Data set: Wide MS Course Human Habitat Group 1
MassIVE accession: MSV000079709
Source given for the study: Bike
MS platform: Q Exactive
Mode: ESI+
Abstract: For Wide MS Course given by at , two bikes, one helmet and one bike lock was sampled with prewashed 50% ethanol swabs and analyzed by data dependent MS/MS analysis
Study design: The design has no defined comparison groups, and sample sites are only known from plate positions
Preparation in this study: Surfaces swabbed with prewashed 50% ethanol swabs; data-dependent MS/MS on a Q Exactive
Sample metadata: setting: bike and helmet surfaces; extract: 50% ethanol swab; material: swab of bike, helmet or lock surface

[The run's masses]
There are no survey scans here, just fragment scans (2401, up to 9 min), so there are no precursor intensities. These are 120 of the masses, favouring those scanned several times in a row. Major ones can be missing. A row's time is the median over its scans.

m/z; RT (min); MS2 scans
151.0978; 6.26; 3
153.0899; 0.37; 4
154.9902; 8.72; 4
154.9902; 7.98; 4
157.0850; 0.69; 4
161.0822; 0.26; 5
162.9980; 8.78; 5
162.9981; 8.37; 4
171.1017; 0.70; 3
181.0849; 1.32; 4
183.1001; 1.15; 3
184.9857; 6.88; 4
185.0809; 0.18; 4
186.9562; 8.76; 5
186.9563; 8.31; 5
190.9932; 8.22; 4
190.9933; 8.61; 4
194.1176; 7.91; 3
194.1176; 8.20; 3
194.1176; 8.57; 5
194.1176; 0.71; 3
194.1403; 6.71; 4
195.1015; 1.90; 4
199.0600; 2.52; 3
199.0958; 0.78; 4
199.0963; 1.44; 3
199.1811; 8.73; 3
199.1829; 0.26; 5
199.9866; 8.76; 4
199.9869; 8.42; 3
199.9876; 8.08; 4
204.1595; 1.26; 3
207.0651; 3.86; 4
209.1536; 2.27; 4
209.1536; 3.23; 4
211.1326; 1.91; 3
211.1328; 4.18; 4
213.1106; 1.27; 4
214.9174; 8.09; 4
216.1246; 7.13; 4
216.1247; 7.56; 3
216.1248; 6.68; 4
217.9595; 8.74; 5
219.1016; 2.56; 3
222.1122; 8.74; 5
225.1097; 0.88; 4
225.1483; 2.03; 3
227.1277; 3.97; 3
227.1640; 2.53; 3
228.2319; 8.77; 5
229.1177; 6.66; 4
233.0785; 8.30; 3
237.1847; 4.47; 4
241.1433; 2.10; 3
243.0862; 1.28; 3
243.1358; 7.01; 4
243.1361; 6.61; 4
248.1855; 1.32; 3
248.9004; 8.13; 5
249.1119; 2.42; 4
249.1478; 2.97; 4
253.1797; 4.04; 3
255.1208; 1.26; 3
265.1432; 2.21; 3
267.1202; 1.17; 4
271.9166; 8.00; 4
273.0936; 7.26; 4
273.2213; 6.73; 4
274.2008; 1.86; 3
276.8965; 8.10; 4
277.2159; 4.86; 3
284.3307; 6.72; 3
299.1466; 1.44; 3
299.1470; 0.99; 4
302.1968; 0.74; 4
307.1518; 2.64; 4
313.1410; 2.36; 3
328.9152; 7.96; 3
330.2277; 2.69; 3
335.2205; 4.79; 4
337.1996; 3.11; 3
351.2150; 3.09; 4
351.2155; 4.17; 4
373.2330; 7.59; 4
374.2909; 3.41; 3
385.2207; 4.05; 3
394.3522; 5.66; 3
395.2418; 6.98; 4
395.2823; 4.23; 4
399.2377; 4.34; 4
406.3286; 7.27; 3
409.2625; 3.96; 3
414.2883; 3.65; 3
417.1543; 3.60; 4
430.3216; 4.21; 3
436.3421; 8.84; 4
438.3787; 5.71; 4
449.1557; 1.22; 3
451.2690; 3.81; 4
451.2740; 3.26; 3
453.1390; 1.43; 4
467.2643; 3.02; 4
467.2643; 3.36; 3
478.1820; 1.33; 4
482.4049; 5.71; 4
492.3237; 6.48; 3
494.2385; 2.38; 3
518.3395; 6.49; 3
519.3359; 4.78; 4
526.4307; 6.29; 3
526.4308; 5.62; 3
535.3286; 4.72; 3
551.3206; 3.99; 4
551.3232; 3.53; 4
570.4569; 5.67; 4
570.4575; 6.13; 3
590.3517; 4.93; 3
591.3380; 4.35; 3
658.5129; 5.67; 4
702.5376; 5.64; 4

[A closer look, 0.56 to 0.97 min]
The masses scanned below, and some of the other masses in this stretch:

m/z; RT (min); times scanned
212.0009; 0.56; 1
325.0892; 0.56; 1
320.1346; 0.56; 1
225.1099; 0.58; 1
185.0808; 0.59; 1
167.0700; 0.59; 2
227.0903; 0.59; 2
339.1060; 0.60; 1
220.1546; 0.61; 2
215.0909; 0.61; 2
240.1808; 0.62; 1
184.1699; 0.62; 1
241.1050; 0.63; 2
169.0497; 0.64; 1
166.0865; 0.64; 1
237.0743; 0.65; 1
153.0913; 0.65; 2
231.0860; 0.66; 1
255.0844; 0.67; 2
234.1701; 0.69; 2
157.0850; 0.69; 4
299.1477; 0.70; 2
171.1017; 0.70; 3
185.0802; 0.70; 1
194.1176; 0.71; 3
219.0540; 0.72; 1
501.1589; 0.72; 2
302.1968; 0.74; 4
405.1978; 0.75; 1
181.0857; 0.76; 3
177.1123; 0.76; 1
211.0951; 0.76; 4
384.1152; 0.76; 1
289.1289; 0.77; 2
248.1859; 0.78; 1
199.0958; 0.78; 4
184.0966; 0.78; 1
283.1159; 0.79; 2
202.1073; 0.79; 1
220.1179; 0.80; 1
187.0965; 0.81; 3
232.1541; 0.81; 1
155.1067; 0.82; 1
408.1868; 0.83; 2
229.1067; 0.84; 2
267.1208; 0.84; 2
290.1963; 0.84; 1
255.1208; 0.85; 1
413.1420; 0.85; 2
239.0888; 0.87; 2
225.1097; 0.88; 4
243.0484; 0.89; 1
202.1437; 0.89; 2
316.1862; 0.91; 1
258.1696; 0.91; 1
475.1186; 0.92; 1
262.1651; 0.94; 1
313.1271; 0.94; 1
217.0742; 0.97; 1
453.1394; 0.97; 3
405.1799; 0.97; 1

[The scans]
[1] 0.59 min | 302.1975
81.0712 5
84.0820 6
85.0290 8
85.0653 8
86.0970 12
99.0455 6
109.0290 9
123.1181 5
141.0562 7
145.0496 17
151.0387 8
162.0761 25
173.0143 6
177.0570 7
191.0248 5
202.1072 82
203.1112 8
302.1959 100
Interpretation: Tentative composition C15H28NO5+. Confidence 0.69.
Structure candidates for C15H27NO5 [M+H]+, most likely first: 11% CC1(C)CC(O)CC(C)(C)N1CCOC(=O)CCOC=O; 11% CC1(C)CC(O)CC(C)(C)N1CCOC(=O)CCC(=O)O; 78% not listed
Assigned peaks: 302.1959 precursor; 202.1072 C9H16NO4+ loss of C6H12O; 162.0761 C6H12NO4+ loss of C9H16O; 151.0387 C8H7O3+; 145.0496 C6H9O4+ loss of C9H19NO; 109.0290 C6H5O2+; 86.0970 C5H12N+; 85.0653 C5H9O+; 85.0290 C4H5O2+

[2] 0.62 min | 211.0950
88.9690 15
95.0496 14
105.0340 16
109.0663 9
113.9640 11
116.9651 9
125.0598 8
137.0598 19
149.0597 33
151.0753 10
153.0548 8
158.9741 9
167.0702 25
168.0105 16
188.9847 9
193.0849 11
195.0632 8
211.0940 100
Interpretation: Tentative composition C9H16NaO4+. Another ion of the same compound would help confirm this.

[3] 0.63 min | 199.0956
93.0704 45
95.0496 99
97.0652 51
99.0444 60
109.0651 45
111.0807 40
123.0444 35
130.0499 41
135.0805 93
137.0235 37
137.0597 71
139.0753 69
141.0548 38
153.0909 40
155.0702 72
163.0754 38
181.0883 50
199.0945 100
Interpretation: Losses from the precursor: 2 H2O to 163.0754, CH2O2 to 153.0909, C2H4O2 to 139.0753. Low-mass fragments fit 141.0548 C7H9O3+, 130.0499 C5H8NO3+, 123.0444 C7H7O2+, 111.0807 C7H11O+, 109.0651 C7H9O+, 99.0444 C5H7O2+, 97.0652 C6H9O+, 95.0496 C6H7O+, 93.0704 C7H9+.

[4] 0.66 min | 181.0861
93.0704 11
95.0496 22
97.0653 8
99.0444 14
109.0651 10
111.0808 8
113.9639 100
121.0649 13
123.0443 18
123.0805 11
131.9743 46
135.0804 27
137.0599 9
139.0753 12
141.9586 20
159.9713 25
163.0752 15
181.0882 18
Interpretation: Tentative composition C10H13O3+. Some main peaks are unassigned, so the spectrum may be mixed.

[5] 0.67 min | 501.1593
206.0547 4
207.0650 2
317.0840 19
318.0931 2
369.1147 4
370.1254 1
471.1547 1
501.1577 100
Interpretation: Tentatively COc1cc(OC)c(OC2OC(COC3OCC(O)(CO)C3O)C(O)C(O)C2O)c(OC)c1 or a related isomer (C20H30O13, [M+Na]+). Confidence 0.51. Class: Organooxygen compounds.
Assigned peaks: 501.1577 precursor; 369.1147 C15H22NaO9+ loss of C5H8O4; 317.0840 C11H18NaO9+ loss of C9H12O4; 207.0650 C11H11O4+; 206.0547 C9H11NaO4+•

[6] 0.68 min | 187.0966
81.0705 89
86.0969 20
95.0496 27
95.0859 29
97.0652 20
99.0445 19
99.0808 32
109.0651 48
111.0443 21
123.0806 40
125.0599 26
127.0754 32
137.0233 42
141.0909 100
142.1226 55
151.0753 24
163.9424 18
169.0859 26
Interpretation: Losses from the precursor: H2O to 169.0859, 2 H2O to 151.0753, CH2O2 to 141.0909, C2H4O2 to 127.0754. Low-mass fragments fit 127.0754 C7H11O2+, 125.0599 C7H9O2+, 111.0443 C6H7O2+, 109.0651 C7H9O+, 99.0808 C6H11O+, 99.0445 C5H7O2+, 97.0652 C6H9O+, 95.0859 C7H11+, 95.0496 C6H7O+, 81.0705 C6H9+.

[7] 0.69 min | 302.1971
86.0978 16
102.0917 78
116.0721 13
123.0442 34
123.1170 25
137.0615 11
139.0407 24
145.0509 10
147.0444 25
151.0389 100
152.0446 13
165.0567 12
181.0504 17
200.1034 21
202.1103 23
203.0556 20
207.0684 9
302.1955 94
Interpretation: Ion C15H28NO5+, likely [M+H]+ of C15H27NO5; structure open. This scan alone may not settle the call. Confidence 0.71.
Structure candidates for C15H27NO5 [M+H]+, most likely first: 38% CC1(C)CC(O)CC(C)(C)N1CCOC(=O)CCC(=O)O; 62% not listed
Assigned peaks: 302.1955 precursor; 151.0389 C8H7O3+; 147.0444 C9H7O2+; 123.1170 C9H15+ loss of C6H13NO5; 123.0442 C7H7O2+; 102.0917 C5H12NO+

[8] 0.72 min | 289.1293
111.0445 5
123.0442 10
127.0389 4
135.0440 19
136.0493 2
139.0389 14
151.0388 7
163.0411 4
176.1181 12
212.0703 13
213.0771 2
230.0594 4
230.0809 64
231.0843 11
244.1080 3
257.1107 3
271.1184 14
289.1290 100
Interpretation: Ion C14H17N4O3+, likely [M+H]+ of C14H16N4O3; structure open. Confidence 0.76.
Assigned peaks: 289.1290 precursor; 271.1184 C14H15N4O2+ loss of H2O; 244.1080 C13H14N3O2+ loss of CH3NO; 230.0809 C13H12NO3+ loss of CH5N3; 212.0703 C13H10NO2+ loss of CH7N3O; 176.1181 C10H14N3+ loss of C4H3NO3; 151.0388 C8H7O3+ loss of C6H10N4; 139.0389 C7H7O3+ loss of C7H10N4; 135.0440 C8H7O2+ loss of C6H10N4O; 127.0389 C6H7O3+ loss of C8H10N4; 123.0442 C7H7O2+ loss of C7H10N4O; 111.0445 C6H7O2+ loss of C8H10N4O

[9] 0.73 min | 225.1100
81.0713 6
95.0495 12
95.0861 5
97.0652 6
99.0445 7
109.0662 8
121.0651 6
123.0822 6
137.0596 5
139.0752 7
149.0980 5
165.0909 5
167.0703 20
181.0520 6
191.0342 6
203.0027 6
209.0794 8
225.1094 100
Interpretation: Ion C10H18NaO4+, likely [M+Na]+ of C10H18O4; structure open.

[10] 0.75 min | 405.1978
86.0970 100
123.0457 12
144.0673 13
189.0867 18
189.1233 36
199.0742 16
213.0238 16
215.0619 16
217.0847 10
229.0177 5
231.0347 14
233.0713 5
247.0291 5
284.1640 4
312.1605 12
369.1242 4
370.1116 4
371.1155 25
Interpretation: Ion C16H29N4O8+, likely [M+H]+ of C16H28N4O8; structure open. Confidence 0.98. Class: Polypeptides.
Assigned peaks: 199.0742 C11H9N3O+•; 189.1233 C8H17N2O3+; 189.0867 C7H13N2O4+; 86.0970 C5H12N+

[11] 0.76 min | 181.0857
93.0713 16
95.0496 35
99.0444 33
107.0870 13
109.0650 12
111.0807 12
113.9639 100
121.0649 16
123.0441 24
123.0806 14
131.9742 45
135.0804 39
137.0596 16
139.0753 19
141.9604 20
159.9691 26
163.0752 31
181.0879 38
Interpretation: Tentative composition C10H13O3+. Confidence 0.67.
Assigned peaks: 181.0879 precursor; 163.0752 C10H11O2+ loss of H2O; 139.0753 C8H11O2+ loss of C2H2O; 137.0596 C8H9O2+ loss of C2H4O; 123.0441 C7H7O2+ loss of C3H6O; 121.0649 C8H9O+ loss of C2H4O2; 111.0807 C7H11O+ loss of C3H2O2; 109.0650 C7H9O+ loss of C3H4O2; 99.0444 C5H7O2+ loss of C5H6O; 95.0496 C6H7O+ loss of C4H6O2

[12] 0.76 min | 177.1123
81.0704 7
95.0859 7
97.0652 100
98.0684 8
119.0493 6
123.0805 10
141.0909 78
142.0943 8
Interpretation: Ion C8H17O4+, likely [M+H]+ of C8H16O4; structure open. Confidence 0.97.
Structure candidates for C8H16O4 [M+H]+, most likely first: 18% CC(O)C1(O)CCC(O)OC1C (in silico); 4% 2,3-Dihydropyrenophorolic acid, CC(O)CCC(O)CCC(=O)O; 78% not listed
Assigned peaks: 141.0909 C8H13O2+ loss of 2 H2O; 97.0652 C6H9O+; 95.0859 C7H11+; 81.0704 C6H9+

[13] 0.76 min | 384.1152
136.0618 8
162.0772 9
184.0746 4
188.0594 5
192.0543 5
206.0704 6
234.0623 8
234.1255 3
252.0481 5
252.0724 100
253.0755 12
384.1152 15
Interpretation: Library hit: S-N6-succinyladenosine; C14H17N5O8; [M+H]+; O=C(O)CC(Nc1ncnc2c1ncn2C1OC(CO)C(O)C1O)C(=O)O.
Assigned peaks: 384.1152 precursor; 252.0724 C9H10N5O4+ (*n1cnc2c(NC(CC(=O)O)C(=O)O)ncnc21); 234.0623 C9H8N5O3+ loss of C5H10O5; 136.0618 C5H6N5+ protonated adenine

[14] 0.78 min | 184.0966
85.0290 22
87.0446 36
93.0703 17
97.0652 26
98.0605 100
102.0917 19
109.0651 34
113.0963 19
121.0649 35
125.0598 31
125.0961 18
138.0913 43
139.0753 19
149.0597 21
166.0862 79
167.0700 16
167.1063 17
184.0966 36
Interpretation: Composition C9H14NO3+; not identified further. Confidence 1.00.
Assigned peaks: 184.0966 precursor; 167.0700 C9H11O3+ loss of NH3; 166.0862 C9H12NO2+ loss of H2O; 149.0597 C9H9O2+ loss of H2O + NH3; 139.0753 C8H11O2+ loss of CH3NO; 138.0913 C8H12NO+ loss of CH2O2; 125.0598 C7H9O2+ loss of C2H5NO; 121.0649 C8H9O+ loss of CH5NO2; 113.0963 C7H13O+ loss of C2HNO2; 109.0651 C7H9O+ loss of C2H5NO2; 102.0917 C5H12NO+ loss of C4H2O2; 98.0605 C5H8NO+ loss of C4H6O2; 97.0652 C6H9O+ loss of C3H5NO2; 93.0703 C7H9+ loss of C2H5NO3; 87.0446 C4H7O2+ loss of C5H7NO; 85.0290 C4H5O2+ loss of C5H9NO

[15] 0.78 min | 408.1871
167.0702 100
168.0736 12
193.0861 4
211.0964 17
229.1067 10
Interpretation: Tentatively COc1cc(CC(O)CO)cc(OC)c1OC1OC(CO)C(O)C(O)C1O or a related isomer (C17H26O10, [M+NH4]+). Confidence 0.53.
Assigned peaks: 229.1067 C11H17O5+ loss of C6H13NO5; 211.0964 C11H15O4+ loss of C6H15NO6; 193.0861 C11H13O3+; 167.0702 C9H11O3+

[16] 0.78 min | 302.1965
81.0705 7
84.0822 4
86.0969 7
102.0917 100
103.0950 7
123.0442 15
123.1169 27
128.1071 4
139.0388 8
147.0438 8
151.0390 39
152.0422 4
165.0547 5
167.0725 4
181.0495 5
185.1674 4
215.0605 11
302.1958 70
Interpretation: Likely CC1(C)CC(OC(=O)CCC(=O)O)CC(C)(C)N1CCO (C15H27NO5, [M+H]+). Confidence 0.70.
Structure candidates for C15H27NO5 [M+H]+, most likely first: 70% CC1(C)CC(OC(=O)CCC(=O)O)CC(C)(C)N1CCO; 30% not listed
Assigned peaks: 302.1958 precursor; 165.0547 C9H9O3+; 151.0390 C8H7O3+; 147.0438 C9H7O2+; 139.0388 C7H7O3+; 128.1071 C7H14NO+ loss of C8H14O4; 123.1169 C9H15+ loss of C6H13NO5; 123.0442 C7H7O2+; 102.0917 C5H12NO+; 86.0969 C5H12N+; 81.0705 C6H9+

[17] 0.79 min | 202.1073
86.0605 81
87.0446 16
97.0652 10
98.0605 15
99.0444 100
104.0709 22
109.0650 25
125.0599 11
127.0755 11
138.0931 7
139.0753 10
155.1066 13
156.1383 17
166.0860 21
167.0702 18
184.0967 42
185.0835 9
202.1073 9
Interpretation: Composition C9H16NO4+; not identified further. Possibly formed in the source. Confidence 1.00.
Assigned peaks: 202.1073 precursor; 184.0967 C9H14NO3+ loss of H2O; 167.0702 C9H11O3+ loss of H2O + NH3; 166.0860 C9H12NO2+ loss of 2 H2O; 139.0753 C8H11O2+ loss of CH5NO2; 127.0755 C7H11O2+ loss of C2H5NO2; 125.0599 C7H9O2+ loss of C2H7NO2; 109.0650 C7H9O+ loss of C2H7NO3; 104.0709 C4H10NO2+ loss of C5H6O2; 99.0444 C5H7O2+ loss of C4H9NO2; 98.0605 C5H8NO+ loss of C4H8O3; 97.0652 C6H9O+ loss of C3H7NO3; 87.0446 C4H7O2+ loss of C5H9NO2; 86.0605 C4H8NO+ loss of C5H8O3

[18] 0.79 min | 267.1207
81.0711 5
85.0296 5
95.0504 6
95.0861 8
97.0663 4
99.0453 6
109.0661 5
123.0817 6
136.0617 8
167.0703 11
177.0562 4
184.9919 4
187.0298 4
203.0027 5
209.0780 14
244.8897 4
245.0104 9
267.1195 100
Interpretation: Tentative composition C12H20NaO5+. This scan alone may not settle the call.

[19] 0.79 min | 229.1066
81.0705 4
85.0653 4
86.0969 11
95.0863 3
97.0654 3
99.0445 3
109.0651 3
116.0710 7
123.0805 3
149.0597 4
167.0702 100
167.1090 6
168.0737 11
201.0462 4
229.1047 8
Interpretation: Level 4: C11H16O5 | [M+H]+.
Assigned peaks: 229.1047 precursor; 167.0702 C9H11O3+ loss of C2H6O2; 149.0597 C9H9O2+; 85.0653 C5H9O+ loss of C6H8O4

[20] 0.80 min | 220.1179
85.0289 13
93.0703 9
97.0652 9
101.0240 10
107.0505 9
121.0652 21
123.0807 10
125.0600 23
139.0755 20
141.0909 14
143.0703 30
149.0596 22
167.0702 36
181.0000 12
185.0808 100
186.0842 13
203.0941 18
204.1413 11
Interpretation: Composition C9H18NO5+; not identified further. Confidence 1.00.
Assigned peaks: 185.0808 C9H13O4+ loss of H2O + NH3; 167.0702 C9H11O3+ loss of 2 H2O + NH3; 149.0596 C9H9O2+; 143.0703 C7H11O3+ loss of C2H7NO2; 141.0909 C8H13O2+ loss of CH5NO3; 139.0755 C8H11O2+; 125.0600 C7H9O2+; 121.0652 C8H9O+; 101.0240 C4H5O3+ loss of C5H13NO2; 97.0652 C6H9O+ loss of C3H9NO4; 93.0703 C7H9+; 85.0289 C4H5O2+ loss of C5H13NO3

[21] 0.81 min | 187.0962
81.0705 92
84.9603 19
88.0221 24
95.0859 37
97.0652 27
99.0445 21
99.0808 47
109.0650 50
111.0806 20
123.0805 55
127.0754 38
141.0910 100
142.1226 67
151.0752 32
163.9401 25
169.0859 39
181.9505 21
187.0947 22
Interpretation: Ion C9H15O4+, likely [M+H]+ of C9H14O4; structure open. Confidence 0.97.
Assigned peaks: 187.0947 precursor; 169.0859 C9H13O3+ loss of H2O; 151.0752 C9H11O2+ loss of 2 H2O; 141.0910 C8H13O2+ loss of CH2O2; 127.0754 C7H11O2+ loss of C2H4O2; 111.0806 C7H11O+ loss of C2H4O3; 109.0650 C7H9O+ loss of C2H6O3; 99.0808 C6H11O+ loss of C3H4O3; 99.0445 C5H7O2+ loss of C4H8O2; 97.0652 C6H9O+ loss of C3H6O3; 95.0859 C7H11+ loss of C2H4O4; 81.0705 C6H9+ loss of C3H6O4

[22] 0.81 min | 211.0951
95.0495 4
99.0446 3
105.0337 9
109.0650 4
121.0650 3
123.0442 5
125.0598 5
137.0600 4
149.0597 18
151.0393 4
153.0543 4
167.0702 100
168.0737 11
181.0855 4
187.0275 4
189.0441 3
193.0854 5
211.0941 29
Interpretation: Tentative composition C11H15O4+. This scan alone may not settle the call. Confidence 0.55.
Structure candidates for C11H14O4 [M+H]+, most likely first: 39% 2-(2-Hydroxyethoxy)ethyl benzoate, O=C(OCCOCCO)c1ccccc1; 61% not listed
Assigned peaks: 193.0854 C11H13O3+ loss of H2O; 181.0855 C10H13O3+ loss of CH2O; 167.0702 C9H11O3+ loss of C2H4O; 149.0597 C9H9O2+ loss of C2H6O2; 125.0598 C7H9O2+ loss of C4H6O2; 123.0442 C7H7O2+ loss of C4H8O2; 105.0337 C7H5O+ loss of C4H10O3; 95.0495 C6H7O+ loss of C5H8O3

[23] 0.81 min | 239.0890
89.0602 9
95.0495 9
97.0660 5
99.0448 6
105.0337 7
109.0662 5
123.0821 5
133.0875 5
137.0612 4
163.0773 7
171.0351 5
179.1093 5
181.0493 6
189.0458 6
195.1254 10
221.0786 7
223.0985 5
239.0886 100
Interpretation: Composition C10H16NaO5+; not identified further. This scan alone may not settle the call.

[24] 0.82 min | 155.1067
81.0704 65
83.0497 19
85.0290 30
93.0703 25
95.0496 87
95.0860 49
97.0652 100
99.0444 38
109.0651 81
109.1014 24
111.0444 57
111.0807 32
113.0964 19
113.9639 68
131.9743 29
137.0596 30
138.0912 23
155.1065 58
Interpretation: Composition C9H15O2+; not identified further. Confidence 1.00.
Assigned peaks: 155.1065 precursor; 113.0964 C7H13O+ loss of C2H2O; 111.0807 C7H11O+ loss of C2H4O; 111.0444 C6H7O2+ loss of C3H8; 109.1014 C8H13+ loss of CH2O2; 109.0651 C7H9O+ loss of C2H6O; 99.0444 C5H7O2+ loss of C4H8; 97.0652 C6H9O+ loss of C3H6O; 95.0860 C7H11+ loss of C2H4O2; 95.0496 C6H7O+ loss of C3H8O; 93.0703 C7H9+ loss of C2H6O2; 85.0290 C4H5O2+ loss of C5H10; 83.0497 C5H7O+ loss of C4H8O; 81.0704 C6H9+ loss of C3H6O2

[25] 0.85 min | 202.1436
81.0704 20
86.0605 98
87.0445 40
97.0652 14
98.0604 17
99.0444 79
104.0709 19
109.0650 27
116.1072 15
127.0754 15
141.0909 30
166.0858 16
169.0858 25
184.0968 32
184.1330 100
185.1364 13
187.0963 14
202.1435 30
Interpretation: Ion C10H20NO3+, likely [M+H]+ of C10H19NO3; structure open. Confidence 0.97.
Assigned peaks: 202.1435 precursor; 184.1330 C10H18NO2+ loss of H2O; 141.0909 C8H13O2+ loss of C2H7NO; 127.0754 C7H11O2+ loss of C3H9NO; 116.1072 C6H14NO+ loss of C4H6O2; 109.0650 C7H9O+; 104.0709 C4H10NO2+ loss of C6H10O; 99.0444 C5H7O2+ loss of C5H13NO; 98.0604 C5H8NO+ loss of C5H12O2; 97.0652 C6H9O+ loss of C4H11NO2; 87.0445 C4H7O2+ loss of C6H13NO; 86.0605 C4H8NO+ loss of C6H12O2; 81.0704 C6H9+ loss of C4H11NO3

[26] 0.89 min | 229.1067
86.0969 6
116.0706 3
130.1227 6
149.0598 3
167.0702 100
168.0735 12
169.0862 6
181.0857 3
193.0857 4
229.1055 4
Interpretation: Tentative composition C11H17O5+. Confidence 0.88.
Assigned peaks: 229.1055 precursor; 193.0857 C11H13O3+ loss of 2 H2O; 169.0862 C9H13O3+ loss of C2H4O2; 167.0702 C9H11O3+ loss of C2H6O2

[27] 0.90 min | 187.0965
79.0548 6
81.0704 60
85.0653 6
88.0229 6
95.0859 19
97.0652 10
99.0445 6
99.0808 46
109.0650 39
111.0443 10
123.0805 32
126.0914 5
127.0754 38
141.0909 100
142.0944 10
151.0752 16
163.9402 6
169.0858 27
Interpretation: Composition C9H15O4+; not identified further. Confidence 1.00.
Assigned peaks: 169.0858 C9H13O3+ loss of H2O; 151.0752 C9H11O2+ loss of 2 H2O; 141.0909 C8H13O2+ loss of CH2O2; 127.0754 C7H11O2+ loss of C2H4O2; 111.0443 C6H7O2+ loss of C3H8O2; 109.0650 C7H9O+ loss of C2H6O3; 99.0808 C6H11O+ loss of C3H4O3; 99.0445 C5H7O2+ loss of C4H8O2; 97.0652 C6H9O+ loss of C3H6O3; 95.0859 C7H11+ loss of C2H4O4; 85.0653 C5H9O+ loss of C4H6O3; 81.0704 C6H9+ loss of C3H6O4; 79.0548 C6H7+ loss of C3H8O4

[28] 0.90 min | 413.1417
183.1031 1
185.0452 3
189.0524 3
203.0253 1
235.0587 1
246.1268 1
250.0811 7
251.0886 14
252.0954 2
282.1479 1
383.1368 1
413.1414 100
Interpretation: Comes out with scan 15, and together they fit one molecule, C17H26O10, as [M+NH4]+ there and [M+Na]+ here. So this ion is probably C17H26NaO10+.
Structure candidates for C17H26O10 [M+Na]+, most likely first: 48% COc1cc(CC(O)CO)cc(OC)c1OC1OC(CO)C(O)C(O)C1O; 52% not listed
Assigned peaks: 413.1414 precursor; 251.0886 C11H16NaO5+ loss of C6H10O5; 250.0811 C11H15NaO5+•; 189.0524 C9H10NaO3+; 185.0452 C8H9O5+

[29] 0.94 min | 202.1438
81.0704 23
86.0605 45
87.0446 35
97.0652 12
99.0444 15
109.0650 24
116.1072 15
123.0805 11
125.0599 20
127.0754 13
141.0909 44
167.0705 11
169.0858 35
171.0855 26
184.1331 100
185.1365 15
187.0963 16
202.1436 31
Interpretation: Ion C10H20NO3+, likely [M+H]+ of C10H19NO3; structure open. Confidence 0.94.
Assigned peaks: 202.1436 precursor; 184.1331 C10H18NO2+ loss of H2O; 141.0909 C8H13O2+ loss of C2H7NO; 127.0754 C7H11O2+ loss of C3H9NO; 125.0599 C7H9O2+; 116.1072 C6H14NO+ loss of C4H6O2; 109.0650 C7H9O+; 99.0444 C5H7O2+ loss of C5H13NO; 97.0652 C6H9O+ loss of C4H11NO2; 87.0446 C4H7O2+ loss of C6H13NO; 86.0605 C4H8NO+ loss of C6H12O2; 81.0704 C6H9+ loss of C4H11NO3

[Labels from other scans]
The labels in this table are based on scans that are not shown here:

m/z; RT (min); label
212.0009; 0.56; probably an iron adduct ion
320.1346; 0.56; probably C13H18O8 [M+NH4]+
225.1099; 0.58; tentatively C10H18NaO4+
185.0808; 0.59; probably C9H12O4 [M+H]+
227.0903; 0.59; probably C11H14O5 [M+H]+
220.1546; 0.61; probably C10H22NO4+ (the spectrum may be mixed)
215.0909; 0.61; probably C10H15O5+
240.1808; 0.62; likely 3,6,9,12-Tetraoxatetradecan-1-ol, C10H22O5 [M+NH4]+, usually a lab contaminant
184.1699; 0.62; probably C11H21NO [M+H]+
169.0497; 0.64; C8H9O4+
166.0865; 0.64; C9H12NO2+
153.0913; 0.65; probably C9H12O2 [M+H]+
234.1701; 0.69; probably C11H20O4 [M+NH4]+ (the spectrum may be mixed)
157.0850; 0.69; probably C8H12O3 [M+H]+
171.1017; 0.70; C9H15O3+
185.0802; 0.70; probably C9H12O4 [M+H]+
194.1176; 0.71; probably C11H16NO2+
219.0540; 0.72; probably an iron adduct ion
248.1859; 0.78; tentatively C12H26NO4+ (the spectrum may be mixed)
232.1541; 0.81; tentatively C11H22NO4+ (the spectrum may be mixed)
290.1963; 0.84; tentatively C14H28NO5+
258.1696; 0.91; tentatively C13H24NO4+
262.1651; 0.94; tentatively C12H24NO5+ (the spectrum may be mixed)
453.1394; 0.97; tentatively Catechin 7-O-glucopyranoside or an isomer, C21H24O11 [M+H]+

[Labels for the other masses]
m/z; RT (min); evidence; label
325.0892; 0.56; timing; probably [M+Na]+ of the molecule that gives 320.1346 (C13H18O8)
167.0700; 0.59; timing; probably [M+H-H2O]+ of the molecule that gives 185.0808 (C9H12O4)
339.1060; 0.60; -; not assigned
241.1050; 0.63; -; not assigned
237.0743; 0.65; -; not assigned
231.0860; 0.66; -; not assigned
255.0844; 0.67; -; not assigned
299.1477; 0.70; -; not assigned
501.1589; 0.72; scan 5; tentatively COc1cc(OC)c(OC2OC(COC3OCC(O)(CO)C3O)C(O)C(O)C2O)c(OC)c1 or an isomer, C20H30O13 [M+Na]+
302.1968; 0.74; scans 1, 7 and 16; likely CC1(C)CC(OC(=O)CCC(=O)O)CC(C)(C)N1CCO, C15H27NO5 [M+H]+, usually a lab contaminant
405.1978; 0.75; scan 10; probably C16H28N4O8 [M+H]+
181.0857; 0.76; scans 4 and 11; tentatively C10H13O3+ (the spectrum may be mixed)
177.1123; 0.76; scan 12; probably C8H16O4 [M+H]+
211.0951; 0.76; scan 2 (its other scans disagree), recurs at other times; tentatively C9H16NaO4+ (perhaps background, or a peak's tail)
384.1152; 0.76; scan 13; putatively S-N6-succinyladenosine, C14H17N5O8 [M+H]+
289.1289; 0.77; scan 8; probably C14H16N4O3 [M+H]+
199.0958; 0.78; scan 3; not assigned
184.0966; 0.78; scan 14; C9H14NO3+
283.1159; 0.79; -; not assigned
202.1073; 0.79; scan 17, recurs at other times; C9H16NO4+ (perhaps background, or a peak's tail)
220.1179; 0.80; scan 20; C9H18NO5+
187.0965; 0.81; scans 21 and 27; probably C9H14O4 [M+H]+
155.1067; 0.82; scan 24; C9H15O2+
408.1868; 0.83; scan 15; tentatively COc1cc(CC(O)CO)cc(OC)c1OC1OC(CO)C(O)C(O)C1O or an isomer, C17H26O10 [M+NH4]+
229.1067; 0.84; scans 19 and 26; probably C11H16O5 [M+H]+
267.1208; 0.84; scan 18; tentatively C12H20NaO5+
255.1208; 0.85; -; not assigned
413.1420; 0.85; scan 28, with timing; probably [M+Na]+ of the molecule that gives 408.1868 (tentatively COc1cc(CC(O)CO)cc(OC)c1OC1OC(CO)C(O)C(O)C1O or an isomer)
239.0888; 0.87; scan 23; probably C10H16NaO5+
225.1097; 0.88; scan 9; probably C10H18O4 [M+Na]+
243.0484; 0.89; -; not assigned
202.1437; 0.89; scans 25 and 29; probably C10H19NO3 [M+H]+
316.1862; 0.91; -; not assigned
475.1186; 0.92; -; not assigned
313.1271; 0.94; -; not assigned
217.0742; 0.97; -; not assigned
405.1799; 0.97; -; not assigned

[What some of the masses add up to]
- At 0.56 min, 2 masses probably come from one molecule, C13H18O8: 320.1346 [M+NH4]+ and 325.0892 [M+Na]+.
- At 0.59 min, 2 masses probably come from one molecule, C9H12O4: 185.0808 [M+H]+ and 167.0700 [M+H-H2O]+.
- At 0.83 min, 2 masses probably come from one molecule, tentatively COc1cc(CC(O)CO)cc(OC)c1OC1OC(CO)C(O)C(O)C1O or an isomer (C17H26O10): 408.1868 [M+NH4]+ and 413.1420 [M+Na]+.